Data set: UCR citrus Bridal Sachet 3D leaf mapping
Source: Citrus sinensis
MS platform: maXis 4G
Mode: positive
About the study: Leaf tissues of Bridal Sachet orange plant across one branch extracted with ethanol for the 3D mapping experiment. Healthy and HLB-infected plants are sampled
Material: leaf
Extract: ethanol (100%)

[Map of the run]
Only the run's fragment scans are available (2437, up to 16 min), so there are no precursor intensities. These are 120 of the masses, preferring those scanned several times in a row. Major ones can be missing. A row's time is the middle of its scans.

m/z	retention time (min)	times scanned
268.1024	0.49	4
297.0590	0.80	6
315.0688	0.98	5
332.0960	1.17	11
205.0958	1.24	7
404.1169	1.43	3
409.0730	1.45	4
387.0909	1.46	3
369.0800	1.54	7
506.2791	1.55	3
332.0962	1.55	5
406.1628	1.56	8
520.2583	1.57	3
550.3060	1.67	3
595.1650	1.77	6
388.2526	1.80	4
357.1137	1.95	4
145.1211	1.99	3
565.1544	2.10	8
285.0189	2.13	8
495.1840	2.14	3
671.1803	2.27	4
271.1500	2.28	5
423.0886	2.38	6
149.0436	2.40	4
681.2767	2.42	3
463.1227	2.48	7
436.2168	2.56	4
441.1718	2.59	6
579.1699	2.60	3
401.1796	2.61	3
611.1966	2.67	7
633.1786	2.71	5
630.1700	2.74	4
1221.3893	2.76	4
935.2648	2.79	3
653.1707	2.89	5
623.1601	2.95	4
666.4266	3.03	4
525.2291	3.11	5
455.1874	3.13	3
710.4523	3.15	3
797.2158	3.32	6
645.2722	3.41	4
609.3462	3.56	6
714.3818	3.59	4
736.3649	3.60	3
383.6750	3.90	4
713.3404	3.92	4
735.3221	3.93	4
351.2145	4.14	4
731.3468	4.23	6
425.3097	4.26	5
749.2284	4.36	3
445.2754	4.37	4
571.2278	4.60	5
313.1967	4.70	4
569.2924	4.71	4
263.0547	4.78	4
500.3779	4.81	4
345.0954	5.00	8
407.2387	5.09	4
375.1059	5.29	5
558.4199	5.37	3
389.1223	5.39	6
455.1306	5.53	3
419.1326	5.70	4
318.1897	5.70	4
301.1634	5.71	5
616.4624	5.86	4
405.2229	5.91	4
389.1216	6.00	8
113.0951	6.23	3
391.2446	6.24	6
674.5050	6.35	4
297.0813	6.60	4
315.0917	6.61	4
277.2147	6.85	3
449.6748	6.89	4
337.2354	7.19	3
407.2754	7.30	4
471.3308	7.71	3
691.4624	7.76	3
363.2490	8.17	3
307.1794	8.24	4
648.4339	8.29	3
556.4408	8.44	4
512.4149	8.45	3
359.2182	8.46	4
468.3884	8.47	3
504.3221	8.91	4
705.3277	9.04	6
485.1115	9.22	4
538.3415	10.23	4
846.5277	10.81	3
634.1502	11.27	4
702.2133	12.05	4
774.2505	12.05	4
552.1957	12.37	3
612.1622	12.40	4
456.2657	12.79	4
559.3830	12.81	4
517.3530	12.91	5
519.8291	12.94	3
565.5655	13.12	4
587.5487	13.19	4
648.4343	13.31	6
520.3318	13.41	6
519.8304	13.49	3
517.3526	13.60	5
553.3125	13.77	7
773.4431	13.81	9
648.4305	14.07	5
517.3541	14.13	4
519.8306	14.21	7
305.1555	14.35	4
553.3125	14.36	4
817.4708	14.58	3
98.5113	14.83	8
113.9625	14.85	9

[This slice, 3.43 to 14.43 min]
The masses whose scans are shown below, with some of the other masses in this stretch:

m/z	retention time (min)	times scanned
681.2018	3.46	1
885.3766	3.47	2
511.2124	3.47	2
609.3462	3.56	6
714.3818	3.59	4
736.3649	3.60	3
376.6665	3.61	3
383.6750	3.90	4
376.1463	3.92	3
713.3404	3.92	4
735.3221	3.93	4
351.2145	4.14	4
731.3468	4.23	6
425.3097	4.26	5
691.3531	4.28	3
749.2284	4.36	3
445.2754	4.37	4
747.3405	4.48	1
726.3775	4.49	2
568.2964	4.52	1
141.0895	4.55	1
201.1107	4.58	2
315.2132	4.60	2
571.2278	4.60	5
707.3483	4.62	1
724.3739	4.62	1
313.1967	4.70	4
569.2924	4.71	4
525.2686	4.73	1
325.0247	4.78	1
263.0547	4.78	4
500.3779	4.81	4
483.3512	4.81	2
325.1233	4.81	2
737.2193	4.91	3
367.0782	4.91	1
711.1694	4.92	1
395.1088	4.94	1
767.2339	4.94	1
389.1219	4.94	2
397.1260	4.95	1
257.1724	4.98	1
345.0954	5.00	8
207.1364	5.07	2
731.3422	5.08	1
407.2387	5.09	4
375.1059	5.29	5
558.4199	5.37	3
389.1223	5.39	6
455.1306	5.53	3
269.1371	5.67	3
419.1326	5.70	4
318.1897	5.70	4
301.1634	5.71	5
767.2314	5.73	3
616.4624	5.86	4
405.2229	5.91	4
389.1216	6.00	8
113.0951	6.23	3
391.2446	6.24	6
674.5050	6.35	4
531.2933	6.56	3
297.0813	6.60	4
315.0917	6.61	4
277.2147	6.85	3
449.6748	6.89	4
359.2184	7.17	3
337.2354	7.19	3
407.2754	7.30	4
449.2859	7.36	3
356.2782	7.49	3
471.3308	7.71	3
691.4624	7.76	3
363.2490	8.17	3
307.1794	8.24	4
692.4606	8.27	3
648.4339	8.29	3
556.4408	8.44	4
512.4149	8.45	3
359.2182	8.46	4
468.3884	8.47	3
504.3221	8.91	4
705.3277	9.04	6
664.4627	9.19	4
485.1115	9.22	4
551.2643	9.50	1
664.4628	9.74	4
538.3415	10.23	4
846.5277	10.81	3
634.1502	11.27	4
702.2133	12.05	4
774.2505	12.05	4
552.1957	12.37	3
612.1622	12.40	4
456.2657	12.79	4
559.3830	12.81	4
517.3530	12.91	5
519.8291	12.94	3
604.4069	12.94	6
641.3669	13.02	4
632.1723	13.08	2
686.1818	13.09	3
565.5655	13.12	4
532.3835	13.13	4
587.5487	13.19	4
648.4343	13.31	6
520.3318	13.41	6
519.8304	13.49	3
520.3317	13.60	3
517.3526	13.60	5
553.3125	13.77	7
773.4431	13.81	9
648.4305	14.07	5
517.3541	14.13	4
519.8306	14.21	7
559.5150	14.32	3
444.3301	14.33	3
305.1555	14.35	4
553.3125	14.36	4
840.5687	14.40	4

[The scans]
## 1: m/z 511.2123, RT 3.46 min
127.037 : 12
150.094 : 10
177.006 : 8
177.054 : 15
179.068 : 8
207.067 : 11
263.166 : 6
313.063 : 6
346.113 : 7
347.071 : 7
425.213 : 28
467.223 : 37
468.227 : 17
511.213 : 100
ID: Best ion formula, uncertain: C23H36NaO11+. This scan alone may not settle the call. Estimated probability 0.80.
Annotated peaks: 127.037: C4H8NaO3+; 177.054: C10H9O3+; 425.213: C20H34NaO8+; 467.223: C22H36NaO9+; 511.213: C23H36NaO11+ precursor

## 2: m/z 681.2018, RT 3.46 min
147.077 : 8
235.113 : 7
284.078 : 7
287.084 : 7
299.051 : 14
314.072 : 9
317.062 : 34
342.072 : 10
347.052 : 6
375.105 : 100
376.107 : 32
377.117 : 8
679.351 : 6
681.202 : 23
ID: Best ion formula, uncertain: C31H37O17+. Estimated probability 0.59.
Annotated peaks: 299.051: C16H11O6+; 317.062: C16H13O7+; 347.052: C20H11O6+; 375.105: C19H19O8+; 681.202: C31H37O17+ precursor

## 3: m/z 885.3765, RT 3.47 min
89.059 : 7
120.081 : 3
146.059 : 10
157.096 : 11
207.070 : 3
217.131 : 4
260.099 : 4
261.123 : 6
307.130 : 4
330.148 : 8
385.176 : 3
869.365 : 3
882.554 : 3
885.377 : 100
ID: By mass alone: 120.081 C8H10N+, 89.059 C4H9O2+. Possible markers: 120.081 (phenylalanine immonium), 89.059 (polyethylene glycol unit). No confident formula. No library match.

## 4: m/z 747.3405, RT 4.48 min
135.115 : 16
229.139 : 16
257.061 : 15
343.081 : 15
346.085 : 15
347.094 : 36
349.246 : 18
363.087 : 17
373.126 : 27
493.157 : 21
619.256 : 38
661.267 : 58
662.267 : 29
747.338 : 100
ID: No confident formula. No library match.

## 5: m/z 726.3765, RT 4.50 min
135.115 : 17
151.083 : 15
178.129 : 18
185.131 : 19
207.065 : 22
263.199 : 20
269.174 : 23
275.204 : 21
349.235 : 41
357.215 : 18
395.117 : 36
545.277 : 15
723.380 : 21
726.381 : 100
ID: C34H53N7NaO9+; most likely C34H53N7O9 as [M+Na]+. No structure assigned. This scan alone may not settle the call. Estimated probability 0.72.
Annotated peaks: 185.131: C14H17+; 275.204: C12H27N4O3+; 726.381: C34H53N7NaO9+ precursor

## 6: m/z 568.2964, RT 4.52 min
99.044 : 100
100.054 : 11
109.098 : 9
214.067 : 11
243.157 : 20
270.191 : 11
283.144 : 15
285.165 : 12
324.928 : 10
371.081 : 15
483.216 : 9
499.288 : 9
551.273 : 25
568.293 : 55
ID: Tentative formulas, best first: C29H43N3NaO7+ 0.11. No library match.

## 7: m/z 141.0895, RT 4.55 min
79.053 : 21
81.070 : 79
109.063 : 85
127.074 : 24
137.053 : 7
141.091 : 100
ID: Best ion formula, uncertain: C8H13O2+. This scan alone may not settle the call. Estimated probability 0.77.
Annotated peaks: 79.053: C6H7+; 81.070: C6H9+; 109.063: C7H9O+; 127.074: C7H11O2+; 141.091: C8H13O2+ precursor

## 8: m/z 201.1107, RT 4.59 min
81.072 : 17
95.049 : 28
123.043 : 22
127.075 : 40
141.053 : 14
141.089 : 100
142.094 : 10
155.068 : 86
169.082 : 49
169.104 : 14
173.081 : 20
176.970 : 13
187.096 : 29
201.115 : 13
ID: C10H17O4+; most likely C10H16O4 as [M+H]+. No structure assigned. Estimated probability 0.85.
Annotated peaks: 95.049: C6H7O+; 123.043: C7H7O2+; 127.075: C7H11O2+; 141.053: C7H9O3+; 141.089: C8H13O2+; 155.068: C8H11O3+; 173.081: C8H13O4+; 187.096: C9H15O4+

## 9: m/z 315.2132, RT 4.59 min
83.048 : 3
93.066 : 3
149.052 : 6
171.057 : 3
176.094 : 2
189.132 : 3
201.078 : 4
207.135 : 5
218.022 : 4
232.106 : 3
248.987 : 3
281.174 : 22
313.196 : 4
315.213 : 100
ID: The ion is C15H32NaO5+. This ion alone may not settle the call.

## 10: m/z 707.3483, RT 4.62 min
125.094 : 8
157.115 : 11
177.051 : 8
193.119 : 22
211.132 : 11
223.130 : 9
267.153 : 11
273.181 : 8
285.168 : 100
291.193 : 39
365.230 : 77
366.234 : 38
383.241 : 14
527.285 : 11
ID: Best ion formula, uncertain: C33H55O16+. Estimated probability 0.59.
Annotated peaks: 211.132: C12H19O3+; 223.130: C13H19O3+; 285.168: C15H25O5+; 291.193: C18H27O3+; 365.230: C21H33O5+; 383.241: C21H35O6+; 527.285: C27H43O10+

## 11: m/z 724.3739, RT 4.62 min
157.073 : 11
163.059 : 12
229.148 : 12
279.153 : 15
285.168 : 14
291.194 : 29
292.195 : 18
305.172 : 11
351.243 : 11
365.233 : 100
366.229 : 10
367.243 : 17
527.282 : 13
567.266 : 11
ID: Best ion formula, uncertain: C33H58NO16+. Estimated probability 0.59.
Annotated peaks: 163.059: C6H11O5+; 285.168: C15H25O5+; 291.194: C18H27O3+; 305.172: C18H25O4+; 365.233: C21H33O5+; 366.229: C20H32NO5+; 367.243: C28H31+; 527.282: C27H43O10+; 567.266: C25H43O14+

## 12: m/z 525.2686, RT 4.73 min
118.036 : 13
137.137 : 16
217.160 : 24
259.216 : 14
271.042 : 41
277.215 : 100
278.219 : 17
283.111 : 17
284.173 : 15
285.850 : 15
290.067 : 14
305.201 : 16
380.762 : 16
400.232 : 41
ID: Best ion formula, uncertain: C27H41O10+. The call may need more than this one scan.

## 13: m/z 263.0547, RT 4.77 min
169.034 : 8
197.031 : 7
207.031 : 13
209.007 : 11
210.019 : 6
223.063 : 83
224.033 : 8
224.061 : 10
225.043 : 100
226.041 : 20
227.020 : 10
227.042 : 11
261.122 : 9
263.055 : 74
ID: Likely siloxane background ion. Estimated probability 0.95.

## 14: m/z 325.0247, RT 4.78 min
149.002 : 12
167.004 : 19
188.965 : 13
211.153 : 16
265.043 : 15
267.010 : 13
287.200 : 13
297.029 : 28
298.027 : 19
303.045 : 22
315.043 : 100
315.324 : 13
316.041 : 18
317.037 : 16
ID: Mass differences fit CO to 297.029. No confident formula. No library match.

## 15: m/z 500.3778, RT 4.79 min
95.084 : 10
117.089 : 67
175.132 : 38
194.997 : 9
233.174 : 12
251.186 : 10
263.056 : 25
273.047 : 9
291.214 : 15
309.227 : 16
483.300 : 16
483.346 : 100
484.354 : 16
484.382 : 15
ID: The ion is C24H54NO9+. This scan alone may not settle the call.

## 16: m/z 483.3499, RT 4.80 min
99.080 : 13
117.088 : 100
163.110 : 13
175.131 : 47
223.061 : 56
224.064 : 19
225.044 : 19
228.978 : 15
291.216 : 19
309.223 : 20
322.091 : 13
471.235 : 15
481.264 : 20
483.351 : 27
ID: Best ion formula, uncertain: C24H51O9+. Much of the strong signal is not assigned to this ion.

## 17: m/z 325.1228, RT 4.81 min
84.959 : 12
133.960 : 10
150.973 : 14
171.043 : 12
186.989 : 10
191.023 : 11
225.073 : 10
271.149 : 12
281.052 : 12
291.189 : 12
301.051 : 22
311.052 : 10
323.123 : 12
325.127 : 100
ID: The ion is C14H22NaO7+. This ion alone may not settle the call.

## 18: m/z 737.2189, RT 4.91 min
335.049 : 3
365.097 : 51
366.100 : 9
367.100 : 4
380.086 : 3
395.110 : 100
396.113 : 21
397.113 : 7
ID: Best ion formula, uncertain: C32H42NaO18+. This scan alone may not settle the call. Estimated probability 0.77.

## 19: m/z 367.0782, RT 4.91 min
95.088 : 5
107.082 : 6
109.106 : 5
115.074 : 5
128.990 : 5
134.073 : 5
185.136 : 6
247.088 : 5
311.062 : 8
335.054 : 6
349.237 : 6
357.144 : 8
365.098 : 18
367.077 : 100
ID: Best ion formula, uncertain: C18H16NaO7+. This scan alone may not settle the call.

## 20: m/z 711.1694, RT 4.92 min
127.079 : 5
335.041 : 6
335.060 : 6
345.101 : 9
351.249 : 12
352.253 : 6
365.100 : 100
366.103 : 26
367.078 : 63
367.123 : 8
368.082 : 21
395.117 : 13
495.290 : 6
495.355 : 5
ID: Best ion formula, uncertain: C36H32NaO14+. Estimated probability 0.83.

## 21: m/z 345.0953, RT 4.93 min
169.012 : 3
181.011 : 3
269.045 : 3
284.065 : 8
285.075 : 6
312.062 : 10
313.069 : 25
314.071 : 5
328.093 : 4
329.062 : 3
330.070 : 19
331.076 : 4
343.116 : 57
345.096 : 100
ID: The ion is C18H17O7+. Estimated probability 1.00. Likely class: Flavonoids.
Annotated peaks: 169.012: C7H5O5+; 181.011: C8H5O5+; 269.045: C15H9O5+; 285.075: C16H13O5+; 313.069: C17H13O6+; 329.062: C17H13O7+; 345.096: C18H17O7+ precursor

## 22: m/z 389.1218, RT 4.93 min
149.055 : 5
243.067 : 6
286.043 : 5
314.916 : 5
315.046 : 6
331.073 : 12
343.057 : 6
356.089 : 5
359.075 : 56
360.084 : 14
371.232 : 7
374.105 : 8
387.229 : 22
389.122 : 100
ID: C20H21O8+; most likely C20H20O8 as [M+H]+. No structure assigned. This scan alone may not settle the call. Estimated probability 0.80.
Annotated peaks: 359.075: C18H15O8+; 389.122: C20H21O8+ precursor

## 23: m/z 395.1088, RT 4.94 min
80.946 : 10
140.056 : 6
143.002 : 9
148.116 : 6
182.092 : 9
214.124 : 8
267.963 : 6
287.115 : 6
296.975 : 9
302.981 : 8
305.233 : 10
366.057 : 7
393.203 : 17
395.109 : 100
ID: Best ion formula, uncertain: C20H20NaO7+. This scan alone may not settle the call.

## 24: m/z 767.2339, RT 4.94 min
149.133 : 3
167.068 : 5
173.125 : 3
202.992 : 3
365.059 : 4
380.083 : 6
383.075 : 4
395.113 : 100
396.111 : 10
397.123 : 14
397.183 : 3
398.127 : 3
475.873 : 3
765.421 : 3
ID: Best ion formula, uncertain: C40H40NaO14+. Estimated probability 0.83.

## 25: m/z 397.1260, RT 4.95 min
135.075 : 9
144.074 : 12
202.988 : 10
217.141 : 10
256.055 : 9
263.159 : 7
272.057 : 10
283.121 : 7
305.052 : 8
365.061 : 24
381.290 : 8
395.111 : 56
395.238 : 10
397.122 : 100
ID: Best ion formula, uncertain: C20H22NaO7+. This scan alone may not settle the call.

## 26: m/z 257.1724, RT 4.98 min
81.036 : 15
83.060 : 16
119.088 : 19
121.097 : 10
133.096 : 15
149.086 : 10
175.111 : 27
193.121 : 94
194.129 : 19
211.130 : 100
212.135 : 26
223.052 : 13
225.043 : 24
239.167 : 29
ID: Best ion formula, uncertain: C14H25O4+. This scan alone may not settle the call. Estimated probability 0.76.
Annotated peaks: 175.111: C12H15O+; 193.121: C12H17O2+; 211.130: C12H19O3+

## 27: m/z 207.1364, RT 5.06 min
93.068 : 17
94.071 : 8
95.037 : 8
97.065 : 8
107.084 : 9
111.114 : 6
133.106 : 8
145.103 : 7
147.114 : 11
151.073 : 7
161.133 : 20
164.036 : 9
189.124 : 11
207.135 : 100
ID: The ion is C13H19O2+. This scan alone may not settle the call.

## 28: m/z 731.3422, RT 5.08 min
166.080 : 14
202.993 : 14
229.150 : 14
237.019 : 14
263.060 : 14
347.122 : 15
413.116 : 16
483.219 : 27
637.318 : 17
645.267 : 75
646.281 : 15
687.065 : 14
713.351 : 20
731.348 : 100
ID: No confident formula. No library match.

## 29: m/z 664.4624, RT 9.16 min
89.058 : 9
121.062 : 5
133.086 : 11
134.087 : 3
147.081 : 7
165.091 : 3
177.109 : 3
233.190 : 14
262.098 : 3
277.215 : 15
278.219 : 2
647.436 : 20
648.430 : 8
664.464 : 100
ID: The ion is C34H66NO11+. Estimated probability 0.99. Likely class: Benzene and substituted derivatives.
Annotated peaks: 89.058: C4H9O2+; 133.086: C6H13O3+; 147.081: C10H11O+; 165.091: C10H13O2+; 233.190: C16H25O+; 277.215: C18H29O2+; 647.436: C34H63O11+; 648.430: C33H62NO11+; 664.464: C34H66NO11+ precursor

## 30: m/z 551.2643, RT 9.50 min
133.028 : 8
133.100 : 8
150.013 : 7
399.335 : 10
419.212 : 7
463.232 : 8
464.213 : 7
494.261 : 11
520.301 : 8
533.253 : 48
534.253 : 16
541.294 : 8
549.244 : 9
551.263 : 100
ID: Ion C34H33F2N4O+; neutral C34H32F2N4O, RDBE 20; structure open.
Annotated peaks: 133.100: C10H13+; 463.232: C27H29F2N4O+; 494.261: C32H33FN3O+; 533.253: C34H31F2N4+; 551.263: C34H33F2N4O+ precursor

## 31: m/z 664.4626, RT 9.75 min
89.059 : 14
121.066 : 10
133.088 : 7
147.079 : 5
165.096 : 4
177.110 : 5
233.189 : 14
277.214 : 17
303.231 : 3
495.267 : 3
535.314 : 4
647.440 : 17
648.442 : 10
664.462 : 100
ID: The ion is C34H66NO11+. Estimated probability 0.99. Likely class: Benzene and substituted derivatives.
Annotated peaks: 89.059: C4H9O2+; 147.079: C10H11O+; 177.110: C8H17O4+; 233.189: C16H25O+; 277.214: C18H29O2+; 303.231: C20H31O2+; 535.314: C26H47O11+; 647.440: C34H63O11+; 664.462: C34H66NO11+ precursor

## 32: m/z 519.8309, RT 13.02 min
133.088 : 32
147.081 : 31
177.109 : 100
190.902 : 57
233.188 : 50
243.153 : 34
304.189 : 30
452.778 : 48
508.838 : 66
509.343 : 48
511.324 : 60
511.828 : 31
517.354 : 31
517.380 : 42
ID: No confident formula. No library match.

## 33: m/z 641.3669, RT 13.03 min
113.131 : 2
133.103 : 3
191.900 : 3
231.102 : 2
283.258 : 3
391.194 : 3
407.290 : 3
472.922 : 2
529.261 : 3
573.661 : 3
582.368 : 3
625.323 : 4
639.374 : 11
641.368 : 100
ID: The ion is C32H58KO10+. This ion alone may not settle the call.

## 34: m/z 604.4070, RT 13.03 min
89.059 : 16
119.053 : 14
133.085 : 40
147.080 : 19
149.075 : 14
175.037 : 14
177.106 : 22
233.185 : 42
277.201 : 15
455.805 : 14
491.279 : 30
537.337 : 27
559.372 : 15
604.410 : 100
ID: Best ion formula, uncertain: C28H62NO10S+. The call may need more than this one scan.

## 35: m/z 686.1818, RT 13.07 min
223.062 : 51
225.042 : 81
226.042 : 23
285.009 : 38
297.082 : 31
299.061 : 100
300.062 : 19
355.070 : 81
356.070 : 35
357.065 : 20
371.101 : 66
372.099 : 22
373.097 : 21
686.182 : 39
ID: Likely siloxane background ion. Estimated probability 0.95.

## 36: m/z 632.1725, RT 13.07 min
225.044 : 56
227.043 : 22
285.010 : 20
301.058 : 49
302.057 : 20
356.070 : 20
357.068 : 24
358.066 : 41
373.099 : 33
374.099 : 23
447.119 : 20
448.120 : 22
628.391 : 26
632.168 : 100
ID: No confident formula. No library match.

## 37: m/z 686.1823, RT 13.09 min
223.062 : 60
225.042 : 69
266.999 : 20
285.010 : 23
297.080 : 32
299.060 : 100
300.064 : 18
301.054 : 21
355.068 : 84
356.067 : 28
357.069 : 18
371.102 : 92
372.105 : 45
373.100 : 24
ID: Likely siloxane background ion. This scan alone may not settle the call. Estimated probability 0.93.

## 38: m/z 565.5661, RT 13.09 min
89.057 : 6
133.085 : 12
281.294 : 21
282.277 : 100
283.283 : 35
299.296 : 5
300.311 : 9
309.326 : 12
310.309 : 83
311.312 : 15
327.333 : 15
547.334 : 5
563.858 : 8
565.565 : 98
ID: Tentatively N-[2-(hexadecanoylamino)ethyl]octadecanamide, CCCCCCCCCCCCCCCCCC(=O)NCCNC(=O)CCCCCCCCCCCCCCC or a related isomer (C36H72N2O2, [M+H]+). Estimated probability 0.62.
Annotated peaks: 281.294: C18H37N2+; 282.277: C18H36NO+; 299.296: C19H39O2+; 309.326: C20H41N2+; 310.309: C20H40NO+; 327.333: C20H43N2O+; 565.565: C36H73N2O2+ precursor

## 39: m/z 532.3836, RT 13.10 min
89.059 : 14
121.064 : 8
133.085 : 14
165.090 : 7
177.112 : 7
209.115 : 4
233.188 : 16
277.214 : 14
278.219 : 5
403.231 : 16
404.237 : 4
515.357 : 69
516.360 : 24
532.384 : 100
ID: [M+NH4]+ of C28H50O8, probably CC(C)(C)CC(C)(C)c1ccc(OCCOCCOCCOCCOCCOCCOCCO)cc1. Estimated probability 0.76. Likely class: Benzene and substituted derivatives.
Annotated peaks: 121.064: C8H9O+; 165.090: C10H13O2+; 209.115: C12H17O3+; 233.188: C16H25O+ from *CCOc1ccc(C(C)(C)CC(C)(C)C)cc1; 277.214: C18H29O2+ from *CCOCCOc1ccc(C(C)(C)CC(C)(C)C)cc1; 403.231: C20H35O8+ from *c1ccc(OCCOCCOCCOCCOCCOCCOCCO)cc1; 515.357: C28H51O8+; 532.384: C28H54NO8+ precursor
Ranked candidates for C28H50O8 [M+NH4]+: CC(C)(C)CC(C)(C)c1ccc(OCCOCCOCCOCCOCCOCCOCCO)cc1: 76%; CCCCCC(C)(C)c1ccc(OCCOCCOCCOCCOCCOCCOCCO)cc1: 4%; other: 20%

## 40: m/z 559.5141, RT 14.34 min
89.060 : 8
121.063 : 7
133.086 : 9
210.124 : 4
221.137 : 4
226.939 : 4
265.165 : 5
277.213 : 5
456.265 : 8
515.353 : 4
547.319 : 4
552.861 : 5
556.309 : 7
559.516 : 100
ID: Best ion formula, uncertain: C34H68N2NaO2+. This ion alone may not settle the call.

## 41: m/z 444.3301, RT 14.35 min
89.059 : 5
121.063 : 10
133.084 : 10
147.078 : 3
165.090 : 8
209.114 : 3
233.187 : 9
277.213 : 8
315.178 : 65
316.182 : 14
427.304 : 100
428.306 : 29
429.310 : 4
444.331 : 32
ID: [M+NH4]+ of C24H42O6, probably CC(C)(C)CC(C)(C)c1ccc(OCCOCCOCCOCCOCCO)cc1. Estimated probability 0.75. Likely class: Benzene and substituted derivatives.
Annotated peaks: 121.063: C8H9O+; 165.090: C10H13O2+; 233.187: C16H25O+ from *CCOc1ccc(C(C)(C)CC(C)(C)C)cc1; 315.178: C16H27O6+ from *c1ccc(OCCOCCOCCOCCOCCO)cc1; 427.304: C24H43O6+; 444.331: C24H46NO6+ precursor
Ranked candidates for C24H42O6 [M+NH4]+: CC(C)(C)CC(C)(C)c1ccc(OCCOCCOCCOCCOCCO)cc1: 75%; CCCCCC(C)(C)c1ccc(OCCOCCOCCOCCOCCO)cc1: 5%; other: 20%

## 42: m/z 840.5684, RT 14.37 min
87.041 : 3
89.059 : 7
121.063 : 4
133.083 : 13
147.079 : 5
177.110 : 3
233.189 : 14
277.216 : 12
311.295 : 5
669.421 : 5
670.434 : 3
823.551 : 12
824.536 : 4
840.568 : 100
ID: The ion is C42H82NO15+. This scan alone may not settle the call. Estimated probability 0.92.
Annotated peaks: 89.059: C4H9O2+; 121.063: C8H9O+; 147.079: C10H11O+; 233.189: C16H25O+; 277.216: C18H29O2+; 311.295: C20H39O2+; 670.434: C32H64NO13+; 824.536: C41H78NO15+; 840.568: C42H82NO15+ precursor

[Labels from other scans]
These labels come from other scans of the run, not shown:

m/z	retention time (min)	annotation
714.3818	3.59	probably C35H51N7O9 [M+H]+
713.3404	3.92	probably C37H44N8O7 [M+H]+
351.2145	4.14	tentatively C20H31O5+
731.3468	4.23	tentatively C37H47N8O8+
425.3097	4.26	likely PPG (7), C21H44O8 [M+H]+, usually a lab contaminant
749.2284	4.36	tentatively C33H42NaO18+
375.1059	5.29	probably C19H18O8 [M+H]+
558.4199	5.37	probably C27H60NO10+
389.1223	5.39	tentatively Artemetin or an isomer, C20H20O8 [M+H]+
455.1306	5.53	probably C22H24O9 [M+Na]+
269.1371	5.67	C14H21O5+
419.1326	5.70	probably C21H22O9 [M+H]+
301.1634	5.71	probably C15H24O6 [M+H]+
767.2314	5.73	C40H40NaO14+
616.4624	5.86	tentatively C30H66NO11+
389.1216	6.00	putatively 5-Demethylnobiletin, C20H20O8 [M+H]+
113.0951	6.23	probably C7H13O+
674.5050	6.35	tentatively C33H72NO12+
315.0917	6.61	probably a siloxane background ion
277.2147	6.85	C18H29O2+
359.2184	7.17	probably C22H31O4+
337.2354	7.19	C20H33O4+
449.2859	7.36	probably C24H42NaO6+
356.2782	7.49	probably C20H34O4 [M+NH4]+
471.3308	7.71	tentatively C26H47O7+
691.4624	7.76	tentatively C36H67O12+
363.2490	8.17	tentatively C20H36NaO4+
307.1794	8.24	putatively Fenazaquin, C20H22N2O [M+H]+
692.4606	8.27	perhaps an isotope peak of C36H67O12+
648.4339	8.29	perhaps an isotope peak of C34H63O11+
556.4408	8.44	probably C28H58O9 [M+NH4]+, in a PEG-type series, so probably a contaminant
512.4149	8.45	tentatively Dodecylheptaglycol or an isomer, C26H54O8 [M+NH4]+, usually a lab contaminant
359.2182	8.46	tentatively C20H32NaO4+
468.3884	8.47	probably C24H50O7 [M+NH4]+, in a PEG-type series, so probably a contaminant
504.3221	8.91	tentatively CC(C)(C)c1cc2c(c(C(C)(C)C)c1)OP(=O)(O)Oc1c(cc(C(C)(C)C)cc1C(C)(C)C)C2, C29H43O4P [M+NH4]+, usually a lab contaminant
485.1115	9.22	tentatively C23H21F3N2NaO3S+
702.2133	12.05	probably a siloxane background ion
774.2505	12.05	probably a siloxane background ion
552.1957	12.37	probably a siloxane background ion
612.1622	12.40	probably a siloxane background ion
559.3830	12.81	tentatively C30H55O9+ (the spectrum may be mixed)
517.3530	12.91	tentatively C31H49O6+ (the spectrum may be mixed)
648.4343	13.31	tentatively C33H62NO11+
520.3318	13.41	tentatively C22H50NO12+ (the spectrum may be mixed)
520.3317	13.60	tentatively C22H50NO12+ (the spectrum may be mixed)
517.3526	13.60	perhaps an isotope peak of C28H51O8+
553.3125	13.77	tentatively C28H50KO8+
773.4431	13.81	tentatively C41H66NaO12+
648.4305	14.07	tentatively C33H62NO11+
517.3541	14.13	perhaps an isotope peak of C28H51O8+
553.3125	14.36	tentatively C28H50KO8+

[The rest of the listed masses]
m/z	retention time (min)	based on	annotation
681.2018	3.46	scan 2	tentatively C31H37O17+
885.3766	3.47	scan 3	unknown
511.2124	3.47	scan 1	tentatively C23H36NaO11+
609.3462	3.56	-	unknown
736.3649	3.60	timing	probably [M+Na]+ of the molecule that gives 714.3818 (C35H51N7O9)
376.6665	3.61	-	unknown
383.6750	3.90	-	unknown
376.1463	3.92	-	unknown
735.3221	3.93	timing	probably [M+Na]+ of the molecule that gives 713.3404 (C37H44N8O7)
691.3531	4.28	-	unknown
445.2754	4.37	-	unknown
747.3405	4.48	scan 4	unknown
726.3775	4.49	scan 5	probably C34H53N7O9 [M+Na]+
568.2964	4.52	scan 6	unknown
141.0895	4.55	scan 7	tentatively C8H13O2+
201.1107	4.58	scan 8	probably C10H16O4 [M+H]+
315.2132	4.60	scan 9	probably C15H32NaO5+
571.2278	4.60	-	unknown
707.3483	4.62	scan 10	tentatively C33H55O16+
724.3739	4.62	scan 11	tentatively C33H58NO16+
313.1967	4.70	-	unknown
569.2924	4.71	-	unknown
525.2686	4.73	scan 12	tentatively C27H41O10+
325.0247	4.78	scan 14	unknown
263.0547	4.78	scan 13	probably a siloxane background ion
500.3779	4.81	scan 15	probably C24H54NO9+
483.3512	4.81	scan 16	tentatively C24H51O9+ (the spectrum may be mixed)
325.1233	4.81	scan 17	probably C14H22NaO7+
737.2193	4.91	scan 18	tentatively C32H42NaO18+
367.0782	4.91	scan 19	tentatively C18H16NaO7+
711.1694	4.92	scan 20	tentatively C36H32NaO14+
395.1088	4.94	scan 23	tentatively C20H20NaO7+
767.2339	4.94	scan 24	tentatively C40H40NaO14+
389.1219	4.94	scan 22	probably C20H20O8 [M+H]+
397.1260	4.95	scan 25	tentatively C20H22NaO7+
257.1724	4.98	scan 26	tentatively C14H25O4+
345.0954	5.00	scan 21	C18H17O7+
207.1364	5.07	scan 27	probably C13H19O2+
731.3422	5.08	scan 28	unknown
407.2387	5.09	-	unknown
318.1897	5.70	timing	probably [M+NH4]+ of the molecule that gives 301.1634 (C15H24O6)
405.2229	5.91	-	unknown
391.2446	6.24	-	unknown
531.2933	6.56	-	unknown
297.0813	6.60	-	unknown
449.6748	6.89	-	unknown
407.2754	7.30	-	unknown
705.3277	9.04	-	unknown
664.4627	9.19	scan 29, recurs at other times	C34H66NO11+ (perhaps background, or a peak's tail)
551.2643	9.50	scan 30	C34H33F2N4O+
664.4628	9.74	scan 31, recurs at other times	C34H66NO11+ (perhaps background, or a peak's tail)
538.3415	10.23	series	likely an ethoxylated polymer, in a series with steps of C2H4O
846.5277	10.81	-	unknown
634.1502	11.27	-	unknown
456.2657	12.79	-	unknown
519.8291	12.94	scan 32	unknown
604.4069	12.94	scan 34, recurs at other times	tentatively C28H62NO10S+ (perhaps background, or a peak's tail)
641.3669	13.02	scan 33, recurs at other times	probably C32H58KO10+ (perhaps background, or a peak's tail)
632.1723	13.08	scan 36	unknown
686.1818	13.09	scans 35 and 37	probably a siloxane background ion
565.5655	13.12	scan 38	tentatively N-[2-(hexadecanoylamino)ethyl]octadecanamide or an isomer, C36H72N2O2 [M+H]+, usually a lab contaminant
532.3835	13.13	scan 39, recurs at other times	likely CC(C)(C)CC(C)(C)c1ccc(OCCOCCOCCOCCOCCOCCOCCO)cc1, C28H50O8 [M+NH4]+, usually a lab contaminant (perhaps background, or a peak's tail)
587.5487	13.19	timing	probably [M+Na]+ of the molecule that gives 565.5655 (tentatively N-[2-(hexadecanoylamino)ethyl]octadecanamide or an isomer), usually a lab contaminant
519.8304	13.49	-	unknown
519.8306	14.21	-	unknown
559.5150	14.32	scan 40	tentatively C34H68N2NaO2+
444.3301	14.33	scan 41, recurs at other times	likely CC(C)(C)CC(C)(C)c1ccc(OCCOCCOCCOCCOCCO)cc1, C24H42O6 [M+NH4]+, usually a lab contaminant (perhaps background, or a peak's tail)
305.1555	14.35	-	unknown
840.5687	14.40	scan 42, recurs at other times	probably C42H82NO15+ (perhaps background, or a peak's tail)

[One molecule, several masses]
- At 3.59 min, 2 masses probably come from one molecule, C35H51N7O9: 714.3818 [M+H]+ and 736.3649 [M+Na]+.
- At 3.92 min, 2 masses probably come from one molecule, C37H44N8O7: 713.3404 [M+H]+ and 735.3221 [M+Na]+.
- At 5.71 min, 2 masses probably come from one molecule, C15H24O6: 301.1634 [M+H]+ and 318.1897 [M+NH4]+.
- At 13.12 min, 2 masses probably come from one molecule, tentatively N-[2-(hexadecanoylamino)ethyl]octadecanamide or an isomer (C36H72N2O2), usually a lab contaminant: 565.5655 [M+H]+ and 587.5487 [M+Na]+.